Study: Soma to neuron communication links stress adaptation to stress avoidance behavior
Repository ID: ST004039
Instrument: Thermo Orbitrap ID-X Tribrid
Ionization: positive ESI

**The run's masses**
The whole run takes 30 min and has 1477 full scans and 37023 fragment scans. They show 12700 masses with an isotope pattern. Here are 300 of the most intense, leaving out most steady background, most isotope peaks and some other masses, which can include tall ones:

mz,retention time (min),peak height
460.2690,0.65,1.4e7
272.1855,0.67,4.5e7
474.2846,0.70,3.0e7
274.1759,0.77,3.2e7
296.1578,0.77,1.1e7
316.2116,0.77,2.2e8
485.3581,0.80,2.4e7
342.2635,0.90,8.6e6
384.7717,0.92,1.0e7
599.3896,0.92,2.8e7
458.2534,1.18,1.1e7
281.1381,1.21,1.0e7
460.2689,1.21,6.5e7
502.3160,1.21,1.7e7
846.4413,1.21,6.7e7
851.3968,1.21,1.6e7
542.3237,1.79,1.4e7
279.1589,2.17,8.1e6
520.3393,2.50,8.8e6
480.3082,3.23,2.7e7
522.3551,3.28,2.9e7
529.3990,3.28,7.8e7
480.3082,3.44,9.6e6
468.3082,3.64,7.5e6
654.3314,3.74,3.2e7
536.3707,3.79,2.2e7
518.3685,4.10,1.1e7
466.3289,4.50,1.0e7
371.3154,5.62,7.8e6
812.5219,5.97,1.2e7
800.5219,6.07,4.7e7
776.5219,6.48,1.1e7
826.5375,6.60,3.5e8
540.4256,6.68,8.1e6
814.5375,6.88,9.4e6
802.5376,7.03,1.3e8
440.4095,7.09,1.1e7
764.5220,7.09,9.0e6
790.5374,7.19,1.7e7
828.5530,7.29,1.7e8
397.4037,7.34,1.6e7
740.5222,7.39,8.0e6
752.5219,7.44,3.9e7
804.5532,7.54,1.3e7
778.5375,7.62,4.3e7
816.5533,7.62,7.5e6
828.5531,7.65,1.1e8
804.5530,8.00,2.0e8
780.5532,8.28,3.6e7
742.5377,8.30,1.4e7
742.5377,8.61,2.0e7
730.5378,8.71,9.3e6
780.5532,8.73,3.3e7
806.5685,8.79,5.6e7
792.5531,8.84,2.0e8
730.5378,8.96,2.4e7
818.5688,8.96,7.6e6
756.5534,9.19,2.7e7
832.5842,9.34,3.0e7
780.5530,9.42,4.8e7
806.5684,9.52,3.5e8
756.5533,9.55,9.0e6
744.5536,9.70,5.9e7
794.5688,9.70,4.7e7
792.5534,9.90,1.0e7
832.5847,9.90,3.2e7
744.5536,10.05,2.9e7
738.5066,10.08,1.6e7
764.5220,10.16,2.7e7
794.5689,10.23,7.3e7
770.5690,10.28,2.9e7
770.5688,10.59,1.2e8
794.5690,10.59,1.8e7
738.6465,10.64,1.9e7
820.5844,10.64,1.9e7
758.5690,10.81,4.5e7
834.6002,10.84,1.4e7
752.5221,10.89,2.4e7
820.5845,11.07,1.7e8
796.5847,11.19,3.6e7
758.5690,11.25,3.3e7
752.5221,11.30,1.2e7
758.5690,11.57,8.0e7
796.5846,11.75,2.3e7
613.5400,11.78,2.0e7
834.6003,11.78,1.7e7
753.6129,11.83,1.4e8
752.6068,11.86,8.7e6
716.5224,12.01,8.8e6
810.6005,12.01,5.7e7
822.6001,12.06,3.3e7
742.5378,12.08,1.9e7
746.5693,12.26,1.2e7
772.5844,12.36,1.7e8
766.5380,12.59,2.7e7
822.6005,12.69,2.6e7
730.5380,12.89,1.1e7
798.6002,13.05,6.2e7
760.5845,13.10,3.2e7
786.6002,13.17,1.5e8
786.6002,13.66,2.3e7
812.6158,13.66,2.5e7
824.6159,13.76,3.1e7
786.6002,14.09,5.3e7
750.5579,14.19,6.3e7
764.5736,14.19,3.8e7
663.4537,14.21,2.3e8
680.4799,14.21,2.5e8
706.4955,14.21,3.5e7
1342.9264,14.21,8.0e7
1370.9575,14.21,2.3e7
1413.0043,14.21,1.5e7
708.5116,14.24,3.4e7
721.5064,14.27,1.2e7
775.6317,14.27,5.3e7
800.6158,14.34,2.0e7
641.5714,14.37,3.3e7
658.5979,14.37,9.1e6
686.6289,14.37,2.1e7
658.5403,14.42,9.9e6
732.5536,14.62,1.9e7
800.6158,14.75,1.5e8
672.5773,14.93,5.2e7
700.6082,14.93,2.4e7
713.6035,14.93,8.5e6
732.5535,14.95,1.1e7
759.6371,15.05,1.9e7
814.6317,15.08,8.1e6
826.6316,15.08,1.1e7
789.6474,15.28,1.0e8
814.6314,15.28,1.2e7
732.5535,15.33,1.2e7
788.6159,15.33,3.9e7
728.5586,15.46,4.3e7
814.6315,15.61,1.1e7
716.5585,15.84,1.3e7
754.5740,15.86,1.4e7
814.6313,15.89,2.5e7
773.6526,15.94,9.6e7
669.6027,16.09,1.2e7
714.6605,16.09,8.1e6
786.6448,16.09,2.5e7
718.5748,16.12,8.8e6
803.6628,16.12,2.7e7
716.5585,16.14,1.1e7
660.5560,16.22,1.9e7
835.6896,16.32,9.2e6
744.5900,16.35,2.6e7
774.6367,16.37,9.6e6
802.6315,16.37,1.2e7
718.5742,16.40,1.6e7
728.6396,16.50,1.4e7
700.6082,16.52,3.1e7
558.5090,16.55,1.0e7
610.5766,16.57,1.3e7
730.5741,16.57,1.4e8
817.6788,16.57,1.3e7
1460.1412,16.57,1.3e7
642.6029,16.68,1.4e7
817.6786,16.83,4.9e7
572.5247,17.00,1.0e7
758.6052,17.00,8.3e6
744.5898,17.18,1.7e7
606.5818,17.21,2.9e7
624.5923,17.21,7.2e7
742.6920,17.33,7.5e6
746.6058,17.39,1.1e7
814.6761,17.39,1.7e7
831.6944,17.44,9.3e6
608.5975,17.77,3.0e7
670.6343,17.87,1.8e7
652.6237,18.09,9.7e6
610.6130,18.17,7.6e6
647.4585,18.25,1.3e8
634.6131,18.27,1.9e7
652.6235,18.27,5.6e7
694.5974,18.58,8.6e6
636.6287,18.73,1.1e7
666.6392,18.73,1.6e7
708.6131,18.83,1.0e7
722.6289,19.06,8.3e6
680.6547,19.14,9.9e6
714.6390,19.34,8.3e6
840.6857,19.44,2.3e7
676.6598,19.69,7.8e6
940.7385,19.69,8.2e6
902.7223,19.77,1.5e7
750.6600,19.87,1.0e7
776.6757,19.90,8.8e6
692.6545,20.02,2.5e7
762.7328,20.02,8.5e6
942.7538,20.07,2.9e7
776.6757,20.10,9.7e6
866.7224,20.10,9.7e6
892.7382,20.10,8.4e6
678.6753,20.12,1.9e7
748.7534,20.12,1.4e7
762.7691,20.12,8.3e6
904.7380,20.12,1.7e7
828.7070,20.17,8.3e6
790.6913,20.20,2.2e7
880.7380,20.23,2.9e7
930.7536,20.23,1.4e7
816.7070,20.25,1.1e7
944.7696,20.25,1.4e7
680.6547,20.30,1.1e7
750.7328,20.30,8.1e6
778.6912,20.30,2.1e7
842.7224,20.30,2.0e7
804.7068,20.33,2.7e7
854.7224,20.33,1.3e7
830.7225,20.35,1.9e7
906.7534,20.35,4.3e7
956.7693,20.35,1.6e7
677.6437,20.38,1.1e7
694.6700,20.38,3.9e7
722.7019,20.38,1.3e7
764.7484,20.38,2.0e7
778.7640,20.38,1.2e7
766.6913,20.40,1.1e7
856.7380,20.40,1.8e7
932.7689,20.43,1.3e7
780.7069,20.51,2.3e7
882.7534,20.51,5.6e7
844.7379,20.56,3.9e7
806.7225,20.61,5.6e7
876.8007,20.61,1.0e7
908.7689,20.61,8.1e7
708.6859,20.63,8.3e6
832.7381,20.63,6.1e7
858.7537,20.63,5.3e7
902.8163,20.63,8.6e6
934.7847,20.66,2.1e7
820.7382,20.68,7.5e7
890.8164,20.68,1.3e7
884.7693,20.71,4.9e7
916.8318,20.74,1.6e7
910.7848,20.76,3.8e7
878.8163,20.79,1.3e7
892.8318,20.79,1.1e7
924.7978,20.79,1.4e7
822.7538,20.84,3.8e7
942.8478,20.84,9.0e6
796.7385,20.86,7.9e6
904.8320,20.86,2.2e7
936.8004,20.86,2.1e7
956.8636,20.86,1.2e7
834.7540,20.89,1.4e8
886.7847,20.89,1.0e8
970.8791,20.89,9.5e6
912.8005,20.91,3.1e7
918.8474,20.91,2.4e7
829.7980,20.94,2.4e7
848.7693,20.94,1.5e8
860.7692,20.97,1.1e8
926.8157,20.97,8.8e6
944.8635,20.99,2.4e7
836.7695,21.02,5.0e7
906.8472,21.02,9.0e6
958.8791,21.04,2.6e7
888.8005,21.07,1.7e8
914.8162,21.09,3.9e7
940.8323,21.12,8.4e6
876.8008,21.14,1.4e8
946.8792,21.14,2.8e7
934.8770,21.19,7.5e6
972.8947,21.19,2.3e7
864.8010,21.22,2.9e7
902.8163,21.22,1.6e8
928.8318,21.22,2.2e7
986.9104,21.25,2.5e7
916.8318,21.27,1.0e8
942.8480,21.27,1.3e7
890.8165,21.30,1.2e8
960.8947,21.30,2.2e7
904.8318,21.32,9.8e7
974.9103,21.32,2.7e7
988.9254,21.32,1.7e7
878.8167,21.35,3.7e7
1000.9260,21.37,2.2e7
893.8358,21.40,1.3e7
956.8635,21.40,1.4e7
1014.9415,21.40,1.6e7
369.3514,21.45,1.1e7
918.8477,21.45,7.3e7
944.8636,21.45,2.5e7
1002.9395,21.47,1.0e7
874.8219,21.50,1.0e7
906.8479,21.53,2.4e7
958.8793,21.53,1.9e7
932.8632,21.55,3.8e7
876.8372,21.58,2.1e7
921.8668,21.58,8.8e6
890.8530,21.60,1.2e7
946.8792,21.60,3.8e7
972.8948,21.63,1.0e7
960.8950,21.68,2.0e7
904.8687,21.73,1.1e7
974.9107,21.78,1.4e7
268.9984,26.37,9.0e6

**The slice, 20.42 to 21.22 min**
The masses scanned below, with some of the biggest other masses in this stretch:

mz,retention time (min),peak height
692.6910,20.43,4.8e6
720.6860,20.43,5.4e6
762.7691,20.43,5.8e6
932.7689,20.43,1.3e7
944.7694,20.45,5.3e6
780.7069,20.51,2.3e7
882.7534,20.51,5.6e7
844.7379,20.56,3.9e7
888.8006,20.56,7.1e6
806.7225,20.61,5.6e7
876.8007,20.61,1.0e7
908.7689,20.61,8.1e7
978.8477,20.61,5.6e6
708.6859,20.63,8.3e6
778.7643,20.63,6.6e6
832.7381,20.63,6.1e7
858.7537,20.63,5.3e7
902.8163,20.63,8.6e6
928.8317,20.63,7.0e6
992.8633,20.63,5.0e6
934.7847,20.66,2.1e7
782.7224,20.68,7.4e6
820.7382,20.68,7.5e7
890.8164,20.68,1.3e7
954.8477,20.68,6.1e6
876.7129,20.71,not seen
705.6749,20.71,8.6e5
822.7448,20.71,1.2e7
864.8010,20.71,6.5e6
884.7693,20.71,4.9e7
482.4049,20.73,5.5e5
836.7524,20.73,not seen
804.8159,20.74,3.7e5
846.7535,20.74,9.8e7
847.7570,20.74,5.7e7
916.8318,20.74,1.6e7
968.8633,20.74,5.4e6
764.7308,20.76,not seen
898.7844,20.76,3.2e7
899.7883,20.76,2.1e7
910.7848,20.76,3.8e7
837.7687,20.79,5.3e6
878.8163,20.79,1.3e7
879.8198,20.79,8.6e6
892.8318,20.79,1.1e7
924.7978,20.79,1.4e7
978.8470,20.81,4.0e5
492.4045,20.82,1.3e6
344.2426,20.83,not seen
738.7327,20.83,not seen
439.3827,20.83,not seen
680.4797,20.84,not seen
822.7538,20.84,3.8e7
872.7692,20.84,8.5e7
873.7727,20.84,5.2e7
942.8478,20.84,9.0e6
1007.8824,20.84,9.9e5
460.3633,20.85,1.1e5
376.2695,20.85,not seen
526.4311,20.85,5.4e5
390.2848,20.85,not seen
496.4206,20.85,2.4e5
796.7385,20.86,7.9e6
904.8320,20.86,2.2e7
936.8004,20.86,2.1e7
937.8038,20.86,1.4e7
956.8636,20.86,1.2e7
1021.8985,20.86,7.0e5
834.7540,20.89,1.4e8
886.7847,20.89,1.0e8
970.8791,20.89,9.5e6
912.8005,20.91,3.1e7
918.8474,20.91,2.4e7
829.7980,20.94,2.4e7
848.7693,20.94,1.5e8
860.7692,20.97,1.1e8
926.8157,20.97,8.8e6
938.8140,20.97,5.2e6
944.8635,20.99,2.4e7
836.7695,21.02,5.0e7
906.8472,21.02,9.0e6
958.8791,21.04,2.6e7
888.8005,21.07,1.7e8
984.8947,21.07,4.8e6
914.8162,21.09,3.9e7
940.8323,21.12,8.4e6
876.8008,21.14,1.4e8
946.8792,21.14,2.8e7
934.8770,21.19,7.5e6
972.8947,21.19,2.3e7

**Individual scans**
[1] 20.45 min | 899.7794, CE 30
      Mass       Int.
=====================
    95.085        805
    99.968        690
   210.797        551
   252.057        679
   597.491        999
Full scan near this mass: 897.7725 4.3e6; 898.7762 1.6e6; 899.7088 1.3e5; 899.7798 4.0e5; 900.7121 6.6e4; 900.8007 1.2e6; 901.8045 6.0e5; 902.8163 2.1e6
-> Composition C56H103N2O6+; not identified further. This ion alone may not settle the call.

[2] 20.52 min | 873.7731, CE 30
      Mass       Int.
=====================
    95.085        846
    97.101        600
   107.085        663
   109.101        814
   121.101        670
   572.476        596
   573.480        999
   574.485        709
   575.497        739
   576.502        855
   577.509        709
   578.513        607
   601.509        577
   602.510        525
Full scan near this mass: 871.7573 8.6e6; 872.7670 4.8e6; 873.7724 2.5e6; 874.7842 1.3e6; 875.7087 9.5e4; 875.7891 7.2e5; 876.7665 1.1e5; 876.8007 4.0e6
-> Composition C55H102NO6+; not identified further. The selected precursor is its M+1 isotope peak.

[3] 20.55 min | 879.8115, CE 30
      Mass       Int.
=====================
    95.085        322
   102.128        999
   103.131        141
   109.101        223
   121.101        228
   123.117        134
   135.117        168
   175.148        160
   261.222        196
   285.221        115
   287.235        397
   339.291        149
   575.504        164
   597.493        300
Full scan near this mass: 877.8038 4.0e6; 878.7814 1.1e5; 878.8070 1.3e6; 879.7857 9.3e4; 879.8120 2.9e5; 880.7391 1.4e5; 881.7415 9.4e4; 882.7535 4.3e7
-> By mass alone: 135.117 C10H15+, 123.117 C9H15+, 121.101 C9H13+, 109.101 C8H13+, 102.128 C6H16N+, 95.085 C7H11+.

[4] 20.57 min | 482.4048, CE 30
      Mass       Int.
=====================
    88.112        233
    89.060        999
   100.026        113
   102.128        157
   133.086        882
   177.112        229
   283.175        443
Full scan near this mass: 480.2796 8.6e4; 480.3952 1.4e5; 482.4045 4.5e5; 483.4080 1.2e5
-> Composition C25H56NO7+; not identified further. (p = 0.98). Class: Organooxygen compounds.
Peak formulas, by exact mass:
- 283.175 C12H27O7+

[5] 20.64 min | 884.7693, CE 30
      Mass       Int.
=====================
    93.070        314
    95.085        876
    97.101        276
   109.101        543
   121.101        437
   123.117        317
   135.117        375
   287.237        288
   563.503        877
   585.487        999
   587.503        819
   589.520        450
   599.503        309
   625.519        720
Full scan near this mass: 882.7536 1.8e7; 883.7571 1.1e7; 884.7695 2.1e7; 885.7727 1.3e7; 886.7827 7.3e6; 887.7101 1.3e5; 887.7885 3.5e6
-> Level 3: TG 53:5 | C56H98O6 | [M+NH4]+. Sum composition; the individual chains are not resolved.
Peak formulas, by exact mass:
- 93.070 C7H9+
- 95.085 C7H11+
- 97.101 C7H13+
- 109.101 C8H13+
- 121.101 C9H13+
- 123.117 C9H15+
- 135.117 C10H15+
- 287.237 C20H31O+
- 563.503 C36H67O4+
- 585.487 C38H65O4+
- 587.503 C38H67O4+
- 599.503 C39H67O4+
- 625.519 C41H69O4+

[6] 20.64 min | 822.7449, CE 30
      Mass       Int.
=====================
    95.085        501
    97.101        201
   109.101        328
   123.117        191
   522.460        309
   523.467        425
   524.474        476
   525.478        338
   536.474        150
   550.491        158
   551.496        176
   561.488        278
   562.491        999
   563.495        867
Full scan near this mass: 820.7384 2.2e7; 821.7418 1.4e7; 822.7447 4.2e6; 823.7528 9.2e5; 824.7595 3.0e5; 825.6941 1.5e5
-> Best ion formula, uncertain: C51H98NO6+. The selected precursor is its M+2 isotope peak.

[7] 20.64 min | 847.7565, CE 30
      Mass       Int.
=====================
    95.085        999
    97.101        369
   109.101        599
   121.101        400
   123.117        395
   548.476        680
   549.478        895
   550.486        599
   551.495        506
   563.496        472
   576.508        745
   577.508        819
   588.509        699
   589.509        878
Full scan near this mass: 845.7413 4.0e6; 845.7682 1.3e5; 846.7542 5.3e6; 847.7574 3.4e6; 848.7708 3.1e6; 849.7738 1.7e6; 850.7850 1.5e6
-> Composition C53H100NO6+; not identified further. The selected precursor is its M+1 isotope peak.

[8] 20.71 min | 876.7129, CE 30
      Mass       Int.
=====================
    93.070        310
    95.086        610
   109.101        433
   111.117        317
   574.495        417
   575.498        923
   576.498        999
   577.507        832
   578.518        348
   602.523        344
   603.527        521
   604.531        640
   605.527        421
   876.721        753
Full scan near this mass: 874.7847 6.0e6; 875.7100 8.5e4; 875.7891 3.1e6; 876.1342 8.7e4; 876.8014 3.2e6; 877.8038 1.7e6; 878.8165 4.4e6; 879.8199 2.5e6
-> Best ion formula, uncertain: C57H95O6+. The selected precursor is its M+1 isotope peak.

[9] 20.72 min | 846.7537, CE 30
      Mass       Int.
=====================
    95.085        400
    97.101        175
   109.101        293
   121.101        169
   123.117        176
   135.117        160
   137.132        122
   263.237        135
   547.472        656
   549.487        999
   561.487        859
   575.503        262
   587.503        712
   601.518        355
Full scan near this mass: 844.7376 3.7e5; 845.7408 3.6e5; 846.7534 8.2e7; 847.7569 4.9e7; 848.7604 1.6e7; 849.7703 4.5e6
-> triacylglycerol; TG 50:3; C53H96O6; [M+NH4]+.
Peak formulas, by exact mass:
- 95.085 C7H11+
- 97.101 C7H13+
- 109.101 C8H13+
- 121.101 C9H13+
- 123.117 C9H15+
- 135.117 C10H15+
- 137.132 C10H17+
- 263.237 C18H31O+
- 547.472 C35H63O4+
- 549.487 C35H65O4+
- 561.487 C36H65O4+
- 575.503 C37H67O4+
- 587.503 C38H67O4+
- 601.518 C39H69O4+

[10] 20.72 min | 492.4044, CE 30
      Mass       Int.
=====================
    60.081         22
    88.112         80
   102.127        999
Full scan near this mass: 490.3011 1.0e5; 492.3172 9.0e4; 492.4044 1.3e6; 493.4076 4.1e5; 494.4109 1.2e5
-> Best ion formula, uncertain: C30H54NO4+. (p = 0.72).
Peak formulas, by exact mass:
- 88.112 C5H14N+
- 102.127 C6H16N+

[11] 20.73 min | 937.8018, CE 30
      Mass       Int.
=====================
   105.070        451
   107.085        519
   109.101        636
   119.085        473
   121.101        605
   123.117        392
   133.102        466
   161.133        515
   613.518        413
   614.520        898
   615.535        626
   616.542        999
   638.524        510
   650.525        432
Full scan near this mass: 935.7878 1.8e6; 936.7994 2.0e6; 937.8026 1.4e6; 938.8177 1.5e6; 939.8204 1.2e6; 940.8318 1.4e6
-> Best ion formula, uncertain: C60H106NO6+. The selected precursor is its M+1 isotope peak. (p = 0.74)

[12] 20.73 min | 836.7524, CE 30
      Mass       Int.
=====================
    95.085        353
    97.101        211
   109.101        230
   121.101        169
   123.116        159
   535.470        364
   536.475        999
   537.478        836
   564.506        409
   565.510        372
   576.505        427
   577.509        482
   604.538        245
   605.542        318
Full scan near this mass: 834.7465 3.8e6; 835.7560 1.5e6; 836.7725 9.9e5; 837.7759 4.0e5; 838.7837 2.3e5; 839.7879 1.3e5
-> By mass alone: 123.116 C9H15+, 121.101 C9H13+, 109.101 C8H13+, 97.101 C7H13+, 95.085 C7H11+.

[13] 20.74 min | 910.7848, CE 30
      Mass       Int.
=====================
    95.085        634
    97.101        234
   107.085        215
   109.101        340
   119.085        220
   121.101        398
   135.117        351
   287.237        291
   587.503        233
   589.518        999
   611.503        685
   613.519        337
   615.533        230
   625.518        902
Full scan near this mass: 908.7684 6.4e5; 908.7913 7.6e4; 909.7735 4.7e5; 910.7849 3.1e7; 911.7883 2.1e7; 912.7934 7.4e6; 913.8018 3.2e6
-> Level 3: TG 55:6 | C58H100O6 | [M+NH4]+.
Peak formulas, by exact mass:
- 95.085 C7H11+
- 97.101 C7H13+
- 107.085 C8H11+
- 109.101 C8H13+
- 119.085 C9H11+
- 121.101 C9H13+
- 135.117 C10H15+
- 287.237 C20H31O+
- 587.503 C38H67O4+
- 589.518 C38H69O4+
- 611.503 C40H67O4+
- 613.519 C40H69O4+
- 615.533 C40H71O4+
- 625.518 C41H69O4+

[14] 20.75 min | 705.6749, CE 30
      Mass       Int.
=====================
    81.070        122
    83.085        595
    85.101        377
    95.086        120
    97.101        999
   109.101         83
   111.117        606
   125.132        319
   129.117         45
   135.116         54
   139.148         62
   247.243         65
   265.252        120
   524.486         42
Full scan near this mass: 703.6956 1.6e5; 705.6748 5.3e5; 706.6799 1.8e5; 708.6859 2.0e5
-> Best ion formula, uncertain: C46H89O4+. (p = 0.59).
Peak formulas, by exact mass:
- 81.070 C6H9+
- 83.085 C6H11+
- 85.101 C6H13+
- 95.086 C7H11+
- 97.101 C7H13+
- 109.101 C8H13+
- 111.117 C8H15+
- 125.132 C9H17+
- 135.116 C10H15+
- 139.148 C10H19+
- 265.252 C18H33O+

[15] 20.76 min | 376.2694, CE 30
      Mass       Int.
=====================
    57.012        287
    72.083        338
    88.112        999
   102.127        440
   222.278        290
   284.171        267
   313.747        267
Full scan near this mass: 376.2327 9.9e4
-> Best ion formula, uncertain: C19H38NO6+. A better scan would help confirm this.

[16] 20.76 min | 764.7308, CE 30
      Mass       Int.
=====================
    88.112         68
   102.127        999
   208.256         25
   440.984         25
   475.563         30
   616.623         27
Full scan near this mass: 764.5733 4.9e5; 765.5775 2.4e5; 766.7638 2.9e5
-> By mass alone: 102.127 C6H16N+, 88.112 C5H14N+.

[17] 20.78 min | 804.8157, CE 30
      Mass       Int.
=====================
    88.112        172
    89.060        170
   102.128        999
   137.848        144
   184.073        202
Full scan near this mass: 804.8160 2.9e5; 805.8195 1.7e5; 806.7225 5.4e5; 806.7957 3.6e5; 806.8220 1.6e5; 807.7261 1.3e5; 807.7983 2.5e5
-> By mass alone: 102.128 C6H16N+, 89.060 C4H9O2+, 88.112 C5H14N+. Possible markers: 89.060 (polyethylene glycol unit).

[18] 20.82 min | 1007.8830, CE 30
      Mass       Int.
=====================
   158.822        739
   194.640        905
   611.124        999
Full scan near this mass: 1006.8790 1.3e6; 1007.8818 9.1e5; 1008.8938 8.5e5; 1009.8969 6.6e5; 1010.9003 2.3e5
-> Best ion formula, uncertain: C65H116NO6+. The selected precursor is its M+1 isotope peak.

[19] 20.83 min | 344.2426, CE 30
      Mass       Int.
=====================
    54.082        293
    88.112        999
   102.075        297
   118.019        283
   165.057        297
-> Best ion formula, uncertain: C18H34NO5+. A better scan would help confirm this.

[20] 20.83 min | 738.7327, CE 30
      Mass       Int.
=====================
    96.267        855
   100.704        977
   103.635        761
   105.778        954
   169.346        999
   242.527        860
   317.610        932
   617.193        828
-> Best ion formula, uncertain: C47H96NO4+. This ion alone may not settle the call. Some main peaks are unassigned, so the spectrum may be mixed.

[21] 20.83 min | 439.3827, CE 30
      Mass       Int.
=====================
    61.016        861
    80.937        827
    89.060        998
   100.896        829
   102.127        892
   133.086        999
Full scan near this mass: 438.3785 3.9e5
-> Best ion formula, uncertain: C23H52NO6+. The selected precursor is its M+1 isotope peak. (p = 0.85)

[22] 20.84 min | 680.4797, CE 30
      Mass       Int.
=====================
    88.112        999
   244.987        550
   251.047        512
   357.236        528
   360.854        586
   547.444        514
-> Best ion formula, uncertain: C42H67NO4P+. This ion alone may not settle the call. (p = 0.83).
Peak formulas, by exact mass:
- 251.047 C12H12O4P+

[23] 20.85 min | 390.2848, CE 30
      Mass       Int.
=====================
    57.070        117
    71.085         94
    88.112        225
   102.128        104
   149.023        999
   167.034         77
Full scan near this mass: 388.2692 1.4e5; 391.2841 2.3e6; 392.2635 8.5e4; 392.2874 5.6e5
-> Best ion formula, uncertain: C20H40NO6+. This ion alone may not settle the call. (p = 0.83).
Peak formulas, by exact mass:
- 57.070 C4H9+
- 71.085 C5H11+
- 88.112 C5H14N+
- 102.128 C6H16N+
- 149.023 C8H5O3+
- 167.034 C8H7O4+

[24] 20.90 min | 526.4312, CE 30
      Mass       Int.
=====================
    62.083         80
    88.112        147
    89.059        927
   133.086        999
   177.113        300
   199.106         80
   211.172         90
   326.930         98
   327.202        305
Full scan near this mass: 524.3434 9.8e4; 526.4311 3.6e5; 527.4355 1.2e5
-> Ion C27H60NO8+, likely [M+NH4]+ of C27H56O8; structure open. (p = 0.96). Class: Organooxygen compounds.
Possible structures for C27H56O8 [M+NH4]+ (probability):
- CCCCCCCCCCCCCOCCOCCOCCOCCOCCOCCOCCO 0.19
- CCCCCCCCCCCC(C)OCCOCCOCCOCCOCCOCCOCCO (in silico) 0.10
- something else 0.71

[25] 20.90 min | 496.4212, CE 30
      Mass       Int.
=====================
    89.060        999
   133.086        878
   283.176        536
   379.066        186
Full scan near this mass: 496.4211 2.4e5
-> Ion C26H58NO7+, likely [M+NH4]+ of C26H54O7; structure open. (p = 0.90). Class: Organooxygen compounds.
Peak formulas, by exact mass:
- 283.176 C12H27O7+

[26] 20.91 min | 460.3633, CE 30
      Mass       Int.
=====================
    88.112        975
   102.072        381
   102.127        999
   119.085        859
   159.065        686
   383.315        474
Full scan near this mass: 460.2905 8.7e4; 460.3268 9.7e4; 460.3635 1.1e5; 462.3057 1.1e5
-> Composition C25H50NO6+; not identified further. (p = 0.96).
Peak formulas, by exact mass:
- 119.085 C9H11+
- 159.065 C7H11O4+
- 383.315 C23H43O4+ (loss of C2H7NO2)

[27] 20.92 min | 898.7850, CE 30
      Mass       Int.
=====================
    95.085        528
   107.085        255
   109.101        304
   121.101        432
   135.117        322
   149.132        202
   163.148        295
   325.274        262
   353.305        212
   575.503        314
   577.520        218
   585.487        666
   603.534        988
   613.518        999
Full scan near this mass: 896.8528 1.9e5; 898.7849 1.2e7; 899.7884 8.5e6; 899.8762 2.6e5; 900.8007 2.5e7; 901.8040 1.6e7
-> Ion C57H104NO6+, likely [M+NH4]+ of C57H100O6; structure open. (p = 0.99). Class: Glycerolipids.
Peak formulas, by exact mass:
- 95.085 C7H11+
- 107.085 C8H11+
- 109.101 C8H13+
- 121.101 C9H13+
- 135.117 C10H15+
- 149.132 C11H17+
- 163.148 C12H19+
- 325.274 C20H37O3+
- 353.305 C22H41O3+
- 575.503 C37H67O4+
- 577.520 C37H69O4+
- 585.487 C38H65O4+
- 603.534 C39H71O4+
- 613.518 C40H69O4+

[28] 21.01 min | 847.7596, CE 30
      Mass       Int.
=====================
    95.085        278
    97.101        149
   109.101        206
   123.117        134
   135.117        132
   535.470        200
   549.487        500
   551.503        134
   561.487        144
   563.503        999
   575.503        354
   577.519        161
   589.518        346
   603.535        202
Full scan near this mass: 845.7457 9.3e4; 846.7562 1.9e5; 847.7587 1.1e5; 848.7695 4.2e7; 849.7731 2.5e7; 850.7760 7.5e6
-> Best ion formula, uncertain: C53H100NO6+.

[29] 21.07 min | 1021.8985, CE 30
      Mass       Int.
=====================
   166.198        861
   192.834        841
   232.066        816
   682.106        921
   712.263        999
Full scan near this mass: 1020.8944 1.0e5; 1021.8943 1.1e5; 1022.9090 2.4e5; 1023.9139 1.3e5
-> Best ion formula, uncertain: C66H118NO6+. The selected precursor is its M+1 isotope peak.

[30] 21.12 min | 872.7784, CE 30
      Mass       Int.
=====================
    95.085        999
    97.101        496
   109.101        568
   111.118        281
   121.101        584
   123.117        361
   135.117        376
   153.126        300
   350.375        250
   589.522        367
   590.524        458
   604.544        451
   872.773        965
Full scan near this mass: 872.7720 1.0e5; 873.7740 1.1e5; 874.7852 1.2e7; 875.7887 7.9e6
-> Best ion formula, uncertain: C56H103O6+.

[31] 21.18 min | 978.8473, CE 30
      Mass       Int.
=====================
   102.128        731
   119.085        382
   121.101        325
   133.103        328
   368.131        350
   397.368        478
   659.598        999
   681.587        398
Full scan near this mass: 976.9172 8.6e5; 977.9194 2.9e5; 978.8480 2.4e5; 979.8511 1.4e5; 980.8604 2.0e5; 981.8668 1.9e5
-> Composition C63H112NO6+; not identified further. (p = 0.94). Class: Glycerolipids.
Peak formulas, by exact mass:
- 119.085 C9H11+
- 121.101 C9H13+
- 397.368 C25H49O3+
- 659.598 C46H77NO+•

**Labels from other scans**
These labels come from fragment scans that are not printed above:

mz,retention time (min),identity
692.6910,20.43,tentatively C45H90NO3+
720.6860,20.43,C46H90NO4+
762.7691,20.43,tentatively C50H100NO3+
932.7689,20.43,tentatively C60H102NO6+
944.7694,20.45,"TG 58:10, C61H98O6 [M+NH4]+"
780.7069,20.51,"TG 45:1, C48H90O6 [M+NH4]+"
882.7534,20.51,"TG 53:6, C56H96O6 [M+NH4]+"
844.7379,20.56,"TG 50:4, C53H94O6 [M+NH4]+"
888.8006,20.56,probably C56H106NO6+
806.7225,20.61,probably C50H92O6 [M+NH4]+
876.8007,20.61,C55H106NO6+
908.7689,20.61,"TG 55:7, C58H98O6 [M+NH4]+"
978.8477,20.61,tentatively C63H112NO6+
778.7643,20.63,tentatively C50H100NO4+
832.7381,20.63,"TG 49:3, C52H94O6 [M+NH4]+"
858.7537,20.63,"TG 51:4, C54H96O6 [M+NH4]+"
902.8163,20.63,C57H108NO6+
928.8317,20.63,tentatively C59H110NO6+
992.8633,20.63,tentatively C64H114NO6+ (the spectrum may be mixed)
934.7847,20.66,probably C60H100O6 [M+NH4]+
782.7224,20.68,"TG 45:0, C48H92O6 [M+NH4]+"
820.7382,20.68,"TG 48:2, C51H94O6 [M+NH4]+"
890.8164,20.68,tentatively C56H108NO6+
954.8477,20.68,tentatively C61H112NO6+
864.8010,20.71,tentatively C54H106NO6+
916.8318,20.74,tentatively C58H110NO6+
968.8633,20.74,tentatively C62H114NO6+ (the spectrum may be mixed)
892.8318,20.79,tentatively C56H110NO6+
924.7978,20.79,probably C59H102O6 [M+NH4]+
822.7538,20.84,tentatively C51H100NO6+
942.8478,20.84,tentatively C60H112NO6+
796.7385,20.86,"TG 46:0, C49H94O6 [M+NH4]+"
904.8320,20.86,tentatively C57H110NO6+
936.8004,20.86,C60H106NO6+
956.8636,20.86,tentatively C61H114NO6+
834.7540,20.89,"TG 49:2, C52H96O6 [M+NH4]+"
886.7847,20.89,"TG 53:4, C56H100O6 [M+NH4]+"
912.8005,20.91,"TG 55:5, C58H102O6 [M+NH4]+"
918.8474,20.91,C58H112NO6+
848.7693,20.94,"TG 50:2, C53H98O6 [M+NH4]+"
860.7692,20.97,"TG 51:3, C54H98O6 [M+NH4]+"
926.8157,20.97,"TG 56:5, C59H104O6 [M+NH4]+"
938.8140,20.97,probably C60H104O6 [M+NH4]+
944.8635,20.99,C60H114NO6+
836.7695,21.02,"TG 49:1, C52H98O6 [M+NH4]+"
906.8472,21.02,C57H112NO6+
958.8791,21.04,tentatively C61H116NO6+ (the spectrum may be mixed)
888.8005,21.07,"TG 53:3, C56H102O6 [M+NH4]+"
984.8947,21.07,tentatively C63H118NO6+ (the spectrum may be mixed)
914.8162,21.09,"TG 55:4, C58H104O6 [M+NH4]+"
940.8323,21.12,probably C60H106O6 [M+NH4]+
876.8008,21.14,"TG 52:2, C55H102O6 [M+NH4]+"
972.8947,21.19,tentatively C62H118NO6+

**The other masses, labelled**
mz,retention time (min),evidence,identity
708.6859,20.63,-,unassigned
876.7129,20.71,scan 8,"perhaps an isotope peak of C57H95O6+ (not in the survey scan, so doubtful)"
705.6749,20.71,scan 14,tentatively C46H89O4+
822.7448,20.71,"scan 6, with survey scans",probably an isotope peak of 820.7382
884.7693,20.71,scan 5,"TG 53:5, C56H98O6 [M+NH4]+"
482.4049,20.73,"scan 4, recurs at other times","C25H56NO7+ (perhaps background, or a peak's tail)"
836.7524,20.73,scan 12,unassigned
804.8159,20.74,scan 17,unassigned
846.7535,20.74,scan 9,"TG 50:3, C53H96O6 [M+NH4]+"
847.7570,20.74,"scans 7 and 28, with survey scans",probably an isotope peak of 846.7535
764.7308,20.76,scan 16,unassigned
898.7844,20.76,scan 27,probably C57H100O6 [M+NH4]+
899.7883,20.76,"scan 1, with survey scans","probably an isotope peak of 898.7844, and not the ion that its scan alone suggests"
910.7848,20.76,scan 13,"TG 55:6, C58H100O6 [M+NH4]+"
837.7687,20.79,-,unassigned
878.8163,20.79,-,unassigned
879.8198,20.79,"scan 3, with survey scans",probably an isotope peak of 878.8163
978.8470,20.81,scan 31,C63H112NO6+
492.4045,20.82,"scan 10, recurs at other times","tentatively C30H54NO4+ (perhaps background, or a peak's tail)"
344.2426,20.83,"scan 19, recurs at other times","tentatively C18H34NO5+ (not in the survey scan, so doubtful) (perhaps background, or a peak's tail)"
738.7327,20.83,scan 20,"tentatively C47H96NO4+ (the spectrum may be mixed) (not in the survey scan, so doubtful)"
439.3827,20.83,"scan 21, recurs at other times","perhaps an isotope peak of C23H52NO6+ (not in the survey scan, so doubtful) (perhaps background, or a peak's tail)"
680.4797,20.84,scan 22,"tentatively C42H67NO4P+ (not in the survey scan, so doubtful)"
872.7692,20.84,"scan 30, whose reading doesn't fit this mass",unassigned
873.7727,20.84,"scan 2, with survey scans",probably an isotope peak of 872.7692
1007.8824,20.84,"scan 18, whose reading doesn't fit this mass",unassigned
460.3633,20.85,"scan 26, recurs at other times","C25H50NO6+ (perhaps background, or a peak's tail)"
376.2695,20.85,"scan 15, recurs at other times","tentatively C19H38NO6+ (not in the survey scan, so doubtful) (perhaps background, or a peak's tail)"
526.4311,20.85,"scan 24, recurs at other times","probably C27H56O8 [M+NH4]+ (perhaps background, or a peak's tail)"
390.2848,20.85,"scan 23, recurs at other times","tentatively C20H40NO6+ (not in the survey scan, so doubtful) (perhaps background, or a peak's tail)"
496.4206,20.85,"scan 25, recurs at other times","probably C26H54O7 [M+NH4]+ (perhaps background, or a peak's tail)"
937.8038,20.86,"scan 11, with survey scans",probably an isotope peak of 936.8004
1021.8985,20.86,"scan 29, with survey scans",probably an isotope peak of 1020.8949
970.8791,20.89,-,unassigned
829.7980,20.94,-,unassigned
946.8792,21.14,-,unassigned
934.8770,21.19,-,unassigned